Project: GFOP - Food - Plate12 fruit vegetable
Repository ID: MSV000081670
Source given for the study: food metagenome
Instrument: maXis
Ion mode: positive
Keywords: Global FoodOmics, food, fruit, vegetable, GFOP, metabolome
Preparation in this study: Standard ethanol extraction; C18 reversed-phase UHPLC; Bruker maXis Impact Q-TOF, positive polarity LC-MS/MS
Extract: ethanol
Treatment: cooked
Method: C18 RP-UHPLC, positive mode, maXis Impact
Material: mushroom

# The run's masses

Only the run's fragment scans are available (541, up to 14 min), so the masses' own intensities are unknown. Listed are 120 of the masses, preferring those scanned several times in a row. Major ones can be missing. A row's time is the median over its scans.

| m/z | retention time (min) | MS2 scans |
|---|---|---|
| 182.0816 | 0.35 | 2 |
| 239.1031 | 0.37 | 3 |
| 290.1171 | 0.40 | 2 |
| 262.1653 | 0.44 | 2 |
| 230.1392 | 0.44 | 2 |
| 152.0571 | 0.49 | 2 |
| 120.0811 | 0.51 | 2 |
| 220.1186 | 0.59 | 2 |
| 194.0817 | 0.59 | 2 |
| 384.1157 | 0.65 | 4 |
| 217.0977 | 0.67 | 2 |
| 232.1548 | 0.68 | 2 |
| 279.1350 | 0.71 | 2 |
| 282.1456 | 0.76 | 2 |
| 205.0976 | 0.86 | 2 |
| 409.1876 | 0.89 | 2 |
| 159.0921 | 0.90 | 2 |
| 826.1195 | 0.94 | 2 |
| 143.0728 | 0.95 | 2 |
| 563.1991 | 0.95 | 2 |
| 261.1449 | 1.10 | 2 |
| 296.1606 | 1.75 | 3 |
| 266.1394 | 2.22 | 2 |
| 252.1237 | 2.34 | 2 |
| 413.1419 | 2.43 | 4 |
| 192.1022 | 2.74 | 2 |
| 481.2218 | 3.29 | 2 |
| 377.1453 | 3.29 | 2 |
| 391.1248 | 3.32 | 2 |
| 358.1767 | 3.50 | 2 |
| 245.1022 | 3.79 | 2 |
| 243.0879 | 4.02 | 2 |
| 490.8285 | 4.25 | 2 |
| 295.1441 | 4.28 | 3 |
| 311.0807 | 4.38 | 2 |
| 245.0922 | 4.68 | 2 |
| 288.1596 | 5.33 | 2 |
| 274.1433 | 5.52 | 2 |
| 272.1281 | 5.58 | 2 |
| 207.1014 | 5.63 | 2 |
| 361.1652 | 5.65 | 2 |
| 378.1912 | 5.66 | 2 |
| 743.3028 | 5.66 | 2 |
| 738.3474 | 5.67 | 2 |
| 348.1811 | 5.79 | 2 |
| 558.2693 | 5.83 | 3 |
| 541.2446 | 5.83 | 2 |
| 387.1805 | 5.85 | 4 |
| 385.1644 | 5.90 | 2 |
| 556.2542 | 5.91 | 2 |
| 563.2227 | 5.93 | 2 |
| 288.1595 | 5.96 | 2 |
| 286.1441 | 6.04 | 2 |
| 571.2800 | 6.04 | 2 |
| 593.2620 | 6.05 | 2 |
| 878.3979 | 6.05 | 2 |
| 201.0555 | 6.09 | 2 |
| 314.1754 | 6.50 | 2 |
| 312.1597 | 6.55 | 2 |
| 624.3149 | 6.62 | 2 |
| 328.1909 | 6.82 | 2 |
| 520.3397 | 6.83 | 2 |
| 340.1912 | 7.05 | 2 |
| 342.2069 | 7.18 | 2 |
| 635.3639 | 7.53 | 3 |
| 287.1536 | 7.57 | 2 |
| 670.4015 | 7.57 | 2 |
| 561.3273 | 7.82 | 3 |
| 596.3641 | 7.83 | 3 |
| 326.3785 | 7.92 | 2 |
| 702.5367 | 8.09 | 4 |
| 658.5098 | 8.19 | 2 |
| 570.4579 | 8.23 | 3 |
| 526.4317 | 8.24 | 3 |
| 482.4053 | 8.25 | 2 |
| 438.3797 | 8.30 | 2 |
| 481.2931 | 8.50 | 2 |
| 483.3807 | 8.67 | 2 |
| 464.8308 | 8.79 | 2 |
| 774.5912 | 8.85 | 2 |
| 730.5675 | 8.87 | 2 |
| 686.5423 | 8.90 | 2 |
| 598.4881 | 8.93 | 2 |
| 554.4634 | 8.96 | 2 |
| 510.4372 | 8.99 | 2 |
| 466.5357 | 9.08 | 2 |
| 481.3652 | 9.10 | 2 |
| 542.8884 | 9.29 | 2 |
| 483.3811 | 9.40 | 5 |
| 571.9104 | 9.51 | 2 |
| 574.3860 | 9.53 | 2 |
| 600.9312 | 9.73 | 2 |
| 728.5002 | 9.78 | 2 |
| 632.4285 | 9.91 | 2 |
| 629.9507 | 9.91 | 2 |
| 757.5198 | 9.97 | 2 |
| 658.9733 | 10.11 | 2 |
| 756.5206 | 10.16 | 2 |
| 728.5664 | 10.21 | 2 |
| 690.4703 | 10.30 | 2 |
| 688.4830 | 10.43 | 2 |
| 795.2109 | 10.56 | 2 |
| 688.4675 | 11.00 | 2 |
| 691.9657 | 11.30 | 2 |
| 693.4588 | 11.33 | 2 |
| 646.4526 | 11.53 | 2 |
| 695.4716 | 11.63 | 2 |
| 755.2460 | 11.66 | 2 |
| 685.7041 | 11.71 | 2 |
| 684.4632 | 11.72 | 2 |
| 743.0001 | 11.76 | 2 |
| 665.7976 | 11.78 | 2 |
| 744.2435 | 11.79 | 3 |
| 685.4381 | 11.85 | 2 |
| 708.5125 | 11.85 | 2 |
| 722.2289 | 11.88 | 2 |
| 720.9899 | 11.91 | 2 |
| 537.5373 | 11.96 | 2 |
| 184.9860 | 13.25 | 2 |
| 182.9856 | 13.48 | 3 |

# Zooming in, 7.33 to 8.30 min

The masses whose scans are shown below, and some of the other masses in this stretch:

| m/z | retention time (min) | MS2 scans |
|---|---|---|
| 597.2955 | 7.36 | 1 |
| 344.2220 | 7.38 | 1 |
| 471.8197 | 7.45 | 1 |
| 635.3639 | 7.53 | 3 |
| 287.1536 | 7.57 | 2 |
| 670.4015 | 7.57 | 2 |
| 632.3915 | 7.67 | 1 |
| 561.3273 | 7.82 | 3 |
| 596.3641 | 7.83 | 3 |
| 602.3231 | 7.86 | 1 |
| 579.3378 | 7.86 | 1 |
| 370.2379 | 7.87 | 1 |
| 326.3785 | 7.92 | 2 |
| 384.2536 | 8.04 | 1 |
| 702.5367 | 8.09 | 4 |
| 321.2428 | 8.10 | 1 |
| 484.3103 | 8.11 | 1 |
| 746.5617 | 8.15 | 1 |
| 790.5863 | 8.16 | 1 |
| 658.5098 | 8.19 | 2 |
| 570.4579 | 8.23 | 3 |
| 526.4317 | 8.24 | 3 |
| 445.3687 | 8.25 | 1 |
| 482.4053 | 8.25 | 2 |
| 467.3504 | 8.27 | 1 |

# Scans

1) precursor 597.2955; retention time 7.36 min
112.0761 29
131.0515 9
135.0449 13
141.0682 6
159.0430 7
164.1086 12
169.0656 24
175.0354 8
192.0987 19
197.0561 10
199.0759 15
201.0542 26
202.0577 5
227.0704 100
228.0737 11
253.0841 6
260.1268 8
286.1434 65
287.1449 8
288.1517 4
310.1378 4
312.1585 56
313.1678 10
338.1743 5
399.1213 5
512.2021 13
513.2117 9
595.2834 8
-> C36H41N2O6+; most likely C36H40N2O6 as [M+H]+. No structure assigned. Likely class: Benzodioxoles.
Ranked candidates for C36H40N2O6 [M+H]+: O=C(C1C=CC(C=Cc2ccc3c(c2)OCO3)C(C=Cc2ccc3c(c2)OCO3)C1C(=O)N1CCCCC1)N1CCCCC1 7%; Pipercyclobutanamide B, O=C(C=CC1C(C=CC=Cc2ccc3c(c2)OCO3)C(C(=O)N2CCCCC2)C1c1ccc2c(c1)OCO2)N1CCCCC1 5%; O=C(C=CC1C(C=Cc2ccc3c(c2)OCO3)C(C=Cc2ccc3c(c2)OCO3)C1C(=O)N1CCCCC1)N1CCCCC1 4%; O=C(C=CC1C(C=Cc2ccc3c(c2)OCO3)C(C=CC(=O)N2CCCCC2)C1c1ccc2c(c1)OCO2)N1CCCCC1 (in silico) 4%; other 80%
Annotated peaks: 399.1213 = C25H19O5+; 338.1743 = C21H24NO3+; 312.1585 = C19H22NO3+; 286.1434 = C17H20NO3+; 227.0704 = C14H11O3+; 201.0542 = C12H9O3+; 199.0759 = C13H11O2+; 197.0561 = C8H9N2O4+; 175.0354 = C5H7N2O5+; 169.0656 = C12H9O+; 135.0449 = C8H7O2+; 112.0761 = C6H10NO+

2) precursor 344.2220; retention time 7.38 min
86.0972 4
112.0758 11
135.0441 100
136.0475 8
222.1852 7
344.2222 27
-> [M+H]+, C21H29NO3, O=C(CCCCCCC=Cc1ccc2c(c1)OCO2)N1CCCCC1, Piperolein B [level 2].
Annotated peaks: 344.2222 = C21H30NO3+ precursor; 222.1852 = C14H24NO+ from *C=CCCCCCCC(=O)N1CCCCC1; 135.0441 = C8H7O2+; 112.0758 = C6H10NO+ from *C(=O)N1CCCCC1; 86.0972 = C5H12N+ from *N1CCCCC1

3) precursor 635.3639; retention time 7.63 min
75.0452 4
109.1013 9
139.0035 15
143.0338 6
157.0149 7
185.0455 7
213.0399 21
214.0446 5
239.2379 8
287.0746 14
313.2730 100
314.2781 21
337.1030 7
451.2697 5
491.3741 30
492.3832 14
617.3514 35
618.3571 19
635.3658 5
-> Precursor loses H2O to 617.3514. By mass alone: 109.1013 C8H13+.

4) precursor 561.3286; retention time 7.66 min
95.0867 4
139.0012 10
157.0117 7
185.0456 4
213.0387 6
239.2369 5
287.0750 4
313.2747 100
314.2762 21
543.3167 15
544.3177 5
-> Precursor loses H2O to 543.3167. Tentative formulas, best first: C29H45N4O7+, score 0.21.

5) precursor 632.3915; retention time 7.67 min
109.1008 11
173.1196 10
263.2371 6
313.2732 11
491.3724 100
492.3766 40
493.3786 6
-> Ion formula C32H59NO9P+; adduct and structure open. Likely class: Glycerophospholipids.
Annotated peaks: 491.3724 = C30H51O5+; 313.2732 = C19H37O3+; 263.2371 = C18H31O+; 109.1008 = C8H13+

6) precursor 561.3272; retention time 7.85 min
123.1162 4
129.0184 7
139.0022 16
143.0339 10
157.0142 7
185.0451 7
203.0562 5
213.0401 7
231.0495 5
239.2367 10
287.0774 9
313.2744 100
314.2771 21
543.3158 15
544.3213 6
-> C28H49O11+ fits the precursor's mass; [M+H]+ of C28H48O11. Structure not assigned.
Annotated peaks: 543.3158 = C28H47O10+; 313.2744 = C19H37O3+; 287.0774 = C12H15O8+; 239.2367 = C16H31O+; 231.0495 = C9H11O7+; 213.0401 = C9H9O6+; 203.0562 = C8H11O6+; 185.0451 = C8H9O5+; 157.0142 = C6H5O5+; 143.0339 = C6H7O4+; 129.0184 = C5H5O4+; 123.1162 = C9H15+

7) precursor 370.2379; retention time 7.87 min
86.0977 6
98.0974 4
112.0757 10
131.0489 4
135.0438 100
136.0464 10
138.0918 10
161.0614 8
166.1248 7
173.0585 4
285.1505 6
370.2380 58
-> Tentatively O=C(C=CCCCCCCC=Cc1ccc2c(c1)OCO2)N1CCCCC1 (C23H31NO3, [M+H]+). Likely class: Benzodioxoles.
Ranked candidates for C23H31NO3 [M+H]+: O=C(C=CCCCCCCC=Cc1ccc2c(c1)OCO2)N1CCCCC1 59%; other 41%
Annotated peaks: 370.2380 = C23H32NO3+ precursor; 285.1505 = C18H21O3+; 138.0918 = C8H12NO+; 135.0438 = C8H7O2+; 131.0489 = C9H7O+; 112.0757 = C6H10NO+; 98.0974 = C6H12N+

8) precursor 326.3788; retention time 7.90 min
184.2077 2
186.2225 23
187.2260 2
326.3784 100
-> Didecyl-dimethylammonium, CCCCCCCCCC[N+](C)(C)CCCCCCCCCC or a close isomer (C22H48N, [M]+). Likely class: Organonitrogen compounds.
Annotated peaks: 326.3784 = C22H48N+ precursor; 186.2225 = C12H28N+

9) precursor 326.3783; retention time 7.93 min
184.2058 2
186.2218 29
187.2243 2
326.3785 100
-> Didecyl-dimethylammonium, CCCCCCCCCC[N+](C)(C)CCCCCCCCCC or a close isomer (C22H48N, [M]+).
Annotated peaks: 326.3785 = C22H48N+ precursor; 186.2218 = C12H28N+; 184.2058 = C12H26N+

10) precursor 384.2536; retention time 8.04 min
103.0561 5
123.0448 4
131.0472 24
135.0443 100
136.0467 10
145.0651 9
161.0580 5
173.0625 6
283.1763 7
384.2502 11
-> C24H33NO3, seen as [M+H]+. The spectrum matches guineensine, CC(C)CNC(=O)C=CC=CCCCCCCC=Cc1ccc2c(c1)OCO2 (MSI level 2). Chain, branch and double-bond positions are not determined.
Annotated peaks: 384.2502 = C24H34NO3+ precursor; 145.0651 = C10H9O+; 135.0443 = C8H7O2+; 123.0448 = C7H7O2+

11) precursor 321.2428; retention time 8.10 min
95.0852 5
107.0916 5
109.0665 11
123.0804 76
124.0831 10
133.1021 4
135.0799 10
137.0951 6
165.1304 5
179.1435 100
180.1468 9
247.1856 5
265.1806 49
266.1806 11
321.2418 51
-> Ion formula C20H33O3+; adduct and structure open.
Annotated peaks: 321.2418 = C20H33O3+ precursor; 265.1806 = C16H25O3+; 179.1435 = C12H19O+; 135.0799 = C9H11O+; 133.1021 = C10H13+; 123.0804 = C8H11O+; 95.0852 = C7H11+

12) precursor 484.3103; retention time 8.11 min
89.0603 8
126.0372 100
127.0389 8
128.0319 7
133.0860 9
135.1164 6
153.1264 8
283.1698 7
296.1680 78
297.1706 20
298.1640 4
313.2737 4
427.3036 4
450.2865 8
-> Tentative composition C26H46NO5S+.
Annotated peaks: 313.2737 = C19H37O3+; 298.1640 = C15H24NO5+; 296.1680 = C16H26NO2S+; 135.1164 = C10H15+; 126.0372 = C6H8NS+

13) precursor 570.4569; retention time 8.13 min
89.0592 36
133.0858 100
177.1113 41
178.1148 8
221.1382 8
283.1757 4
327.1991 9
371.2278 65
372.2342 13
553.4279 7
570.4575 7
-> C29H64NO9+; most likely C29H60O9 as [M+NH4]+. No structure assigned.
Ranked candidates for C29H60O9 [M+NH4]+: CCCCCCCCCCCC(C)OCCOCCOCCOCCOCCOCCOCCOCCO 23%; CCCCCCCCCCCCCOCCOCCOCCOCCOCCOCCOCCOCCO 6%; CCCCCCC(CCCCCC)OCCOCCOCCOCCOCCOCCOCCOCCO (in silico) 3%; other 68%
Annotated peaks: 570.4575 = C29H64NO9+ precursor; 371.2278 = C16H35O9+; 283.1757 = C12H27O7+; 221.1382 = C10H21O5+; 133.0858 = C6H13O3+; 89.0592 = C4H9O2+

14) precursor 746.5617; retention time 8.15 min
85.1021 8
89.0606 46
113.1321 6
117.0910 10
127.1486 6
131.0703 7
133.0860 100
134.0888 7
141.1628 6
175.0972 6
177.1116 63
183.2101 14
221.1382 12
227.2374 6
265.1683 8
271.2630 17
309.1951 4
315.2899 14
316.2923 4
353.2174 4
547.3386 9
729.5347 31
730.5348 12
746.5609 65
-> Tentative composition C37H80NO13+.
Ranked candidates for C37H76O13 [M+NH4]+: CCCCCCCCCCCCCOCCOCCOCCOCCOCCOCCOCCOCCOCCOCCOCCOCCO 28%; CC(C)CCCCCCCCCCOCCOCCOCCOCCOCCOCCOCCOCCOCCOCCOCCOCCO 4%; CCCCCCC(CCCCC)COCCOCCOCCOCCOCCOCCOCCOCCOCCOCCOCCOCCO 3%; other 65%
Annotated peaks: 746.5609 = C37H80NO13+ precursor; 730.5348 = C36H76NO13+; 729.5347 = C37H77O13+; 353.2174 = C16H33O8+; 315.2899 = C19H39O3+; 271.2630 = C17H35O2+; 227.2374 = C15H31O+; 221.1382 = C10H21O5+; 183.2101 = C13H27+; 177.1116 = C8H17O4+; 175.0972 = C8H15O4+; 133.0860 = C6H13O3+; 131.0703 = C6H11O3+; 127.1486 = C9H19+; 117.0910 = C6H13O2+; 113.1321 = C8H17+; 89.0606 = C4H9O2+; 85.1021 = C6H13+

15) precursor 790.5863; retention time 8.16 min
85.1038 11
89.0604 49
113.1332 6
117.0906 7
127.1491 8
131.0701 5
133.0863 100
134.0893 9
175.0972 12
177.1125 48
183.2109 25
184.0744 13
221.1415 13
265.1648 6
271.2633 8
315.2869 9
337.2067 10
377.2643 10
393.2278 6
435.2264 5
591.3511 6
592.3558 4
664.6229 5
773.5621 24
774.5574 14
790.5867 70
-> C39H84NO14+; most likely C39H80O14 as [M+NH4]+. No structure assigned. Likely class: Organooxygen compounds.
Ranked candidates for C39H80O14 [M+NH4]+: CCCCCCCCCCCCCOCCOCCOCCOCCOCCOCCOCCOCCOCCOCCOCCOCCOCCO 37%; CC(C)CCCCCCCCCCOCCOCCOCCOCCOCCOCCOCCOCCOCCOCCOCCOCCOCCO 6%; other 57%
Annotated peaks: 790.5867 = C39H84NO14+ precursor; 774.5574 = C38H80NO14+; 773.5621 = C39H81O14+; 592.3558 = C25H54NO14+; 393.2278 = C22H33O6+; 271.2633 = C17H35O2+; 265.1648 = C12H25O6+; 221.1415 = C13H19NO2+•; 183.2109 = C13H27+; 177.1125 = C8H17O4+; 175.0972 = C8H15O4+; 133.0863 = C6H13O3+; 131.0701 = C6H11O3+; 127.1491 = C9H19+; 117.0906 = C6H13O2+; 113.1332 = C8H17+; 89.0604 = C4H9O2+

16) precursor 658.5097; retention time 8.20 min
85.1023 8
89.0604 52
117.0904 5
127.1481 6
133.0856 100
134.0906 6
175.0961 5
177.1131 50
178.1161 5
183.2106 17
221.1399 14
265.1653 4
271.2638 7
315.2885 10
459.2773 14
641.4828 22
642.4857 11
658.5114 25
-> [M+NH4]+ of C33H68O11; a weak lead is C13-Alcohol-10-ethoxylate, CCCCCCCCCCCCCOCCOCCOCCOCCOCCOCCOCCOCCOCCOCCO or something close to it. Likely class: Organooxygen compounds.
Ranked candidates for C33H68O11 [M+NH4]+: C13-Alcohol-10-ethoxylate, CCCCCCCCCCCCCOCCOCCOCCOCCOCCOCCOCCOCCOCCOCCO 40%; CC(C)CCCCCCCCCCOCCOCCOCCOCCOCCOCCOCCOCCOCCOCCO 7%; other 53%
Annotated peaks: 658.5114 = C33H72NO11+ precursor; 641.4828 = C33H69O11+; 315.2885 = C19H39O3+; 271.2638 = C17H35O2+; 265.1653 = C12H25O6+; 221.1399 = C10H21O5+; 183.2106 = C13H27+; 177.1131 = C8H17O4+; 175.0961 = C8H15O4+; 133.0856 = C6H13O3+; 127.1481 = C9H19+; 117.0904 = C6H13O2+; 89.0604 = C4H9O2+; 85.1023 = C6H13+

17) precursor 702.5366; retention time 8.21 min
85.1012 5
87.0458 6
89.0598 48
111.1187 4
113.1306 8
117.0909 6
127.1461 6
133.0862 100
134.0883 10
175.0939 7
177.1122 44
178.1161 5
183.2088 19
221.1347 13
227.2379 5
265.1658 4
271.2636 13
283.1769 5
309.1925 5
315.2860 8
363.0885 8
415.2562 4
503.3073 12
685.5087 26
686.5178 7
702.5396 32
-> [M+NH4]+ of C35H72O12; a weak lead is CCCCCCCCCCCCCOCCOCCOCCOCCOCCOCCOCCOCCOCCOCCOCCO or something close to it. Likely class: Organooxygen compounds.
Ranked candidates for C35H72O12 [M+NH4]+: CCCCCCCCCCCCCOCCOCCOCCOCCOCCOCCOCCOCCOCCOCCOCCO 41%; CC(C)CCCCCCCCCCOCCOCCOCCOCCOCCOCCOCCOCCOCCOCCOCCO 7%; other 52%
Annotated peaks: 702.5396 = C35H76NO12+ precursor; 685.5087 = C35H73O12+; 503.3073 = C22H47O12+; 415.2562 = C18H39O10+; 309.1925 = C14H29O7+; 283.1769 = C12H27O7+; 271.2636 = C17H35O2+; 265.1658 = C12H25O6+; 227.2379 = C15H31O+; 177.1122 = C8H17O4+; 133.0862 = C6H13O3+; 117.0909 = C6H13O2+; 89.0598 = C4H9O2+; 85.1012 = C6H13+

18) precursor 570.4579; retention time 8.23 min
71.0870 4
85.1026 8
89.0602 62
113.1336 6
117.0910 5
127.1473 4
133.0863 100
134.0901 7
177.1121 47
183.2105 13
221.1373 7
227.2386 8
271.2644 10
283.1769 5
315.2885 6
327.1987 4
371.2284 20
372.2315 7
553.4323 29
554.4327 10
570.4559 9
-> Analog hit: Polidocanol | CCCCCCCCCCCCOCCOCCOCCOCCOCCOCCOCCOCCOCCO | [M+NH4]+ | delta -30.0106 | -CH2O. Formula C29H60O9, [M+NH4]+. The scaffold is a hypothesis.
Annotated peaks: 570.4559 = C29H64NO9+ precursor; 553.4323 = C29H61O9+; 371.2284 = C16H35O9+; 283.1769 = C12H27O7+; 271.2644 = C17H35O2+; 227.2386 = C15H31O+; 183.2105 = C13H27+; 177.1121 = C8H17O4+; 133.0863 = C6H13O3+; 117.0910 = C6H13O2+; 113.1336 = C8H17+; 89.0602 = C4H9O2+

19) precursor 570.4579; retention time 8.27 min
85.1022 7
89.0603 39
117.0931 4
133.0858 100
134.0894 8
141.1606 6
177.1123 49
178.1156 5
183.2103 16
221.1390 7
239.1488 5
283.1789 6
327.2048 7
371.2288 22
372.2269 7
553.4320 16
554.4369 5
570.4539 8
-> C29H64NO9+; most likely C29H60O9 as [M+NH4]+. No structure assigned. Likely class: Organooxygen compounds.
Ranked candidates for C29H60O9 [M+NH4]+: CCCCCCCCCCCCCOCCOCCOCCOCCOCCOCCOCCOCCO 33%; CC(C)CCCCCCCCCCOCCOCCOCCOCCOCCOCCOCCOCCO 7%; other 60%
Annotated peaks: 570.4539 = C29H64NO9+ precursor; 553.4320 = C29H61O9+; 371.2288 = C16H35O9+; 239.1488 = C10H23O6+; 221.1390 = C10H21O5+; 183.2103 = C13H27+; 177.1123 = C8H17O4+; 133.0858 = C6H13O3+; 89.0603 = C4H9O2+; 85.1022 = C6H13+

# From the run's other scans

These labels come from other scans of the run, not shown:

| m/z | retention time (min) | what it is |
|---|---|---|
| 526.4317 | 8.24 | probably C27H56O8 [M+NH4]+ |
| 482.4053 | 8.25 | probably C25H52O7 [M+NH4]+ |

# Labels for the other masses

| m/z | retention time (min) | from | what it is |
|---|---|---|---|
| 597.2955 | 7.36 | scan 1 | probably C36H40N2O6 [M+H]+ |
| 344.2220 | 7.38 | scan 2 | putatively Piperolein B, C21H29NO3 [M+H]+ |
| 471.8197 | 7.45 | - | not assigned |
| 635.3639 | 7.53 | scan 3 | not assigned |
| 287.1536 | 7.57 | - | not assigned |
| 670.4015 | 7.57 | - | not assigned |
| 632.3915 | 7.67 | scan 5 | C32H59NO9P+ |
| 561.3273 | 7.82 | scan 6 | probably C28H48O11 [M+H]+ |
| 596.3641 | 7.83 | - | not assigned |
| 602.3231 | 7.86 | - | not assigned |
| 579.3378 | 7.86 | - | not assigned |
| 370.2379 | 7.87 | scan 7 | tentatively O=C(C=CCCCCCCC=Cc1ccc2c(c1)OCO2)N1CCCCC1, C23H31NO3 [M+H]+ |
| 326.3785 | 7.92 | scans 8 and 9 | Didecyl-dimethylammonium or an isomer, C22H48N [M]+, usually a lab contaminant |
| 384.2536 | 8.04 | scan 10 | putatively guineensine or an isomer, C24H33NO3 [M+H]+ |
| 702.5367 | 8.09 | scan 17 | tentatively CCCCCCCCCCCCCOCCOCCOCCOCCOCCOCCOCCOCCOCCOCCOCCO or an isomer, C35H72O12 [M+NH4]+, usually a lab contaminant |
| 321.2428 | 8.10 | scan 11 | C20H33O3+ |
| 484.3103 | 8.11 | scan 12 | tentatively C26H46NO5S+ |
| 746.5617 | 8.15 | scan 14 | tentatively C37H80NO13+ |
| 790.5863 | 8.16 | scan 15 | probably C39H80O14 [M+NH4]+ |
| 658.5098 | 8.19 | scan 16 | tentatively C13-Alcohol-10-ethoxylate or an isomer, C33H68O11 [M+NH4]+, usually a lab contaminant |
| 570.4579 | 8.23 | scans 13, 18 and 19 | probably C29H60O9 [M+NH4]+ |
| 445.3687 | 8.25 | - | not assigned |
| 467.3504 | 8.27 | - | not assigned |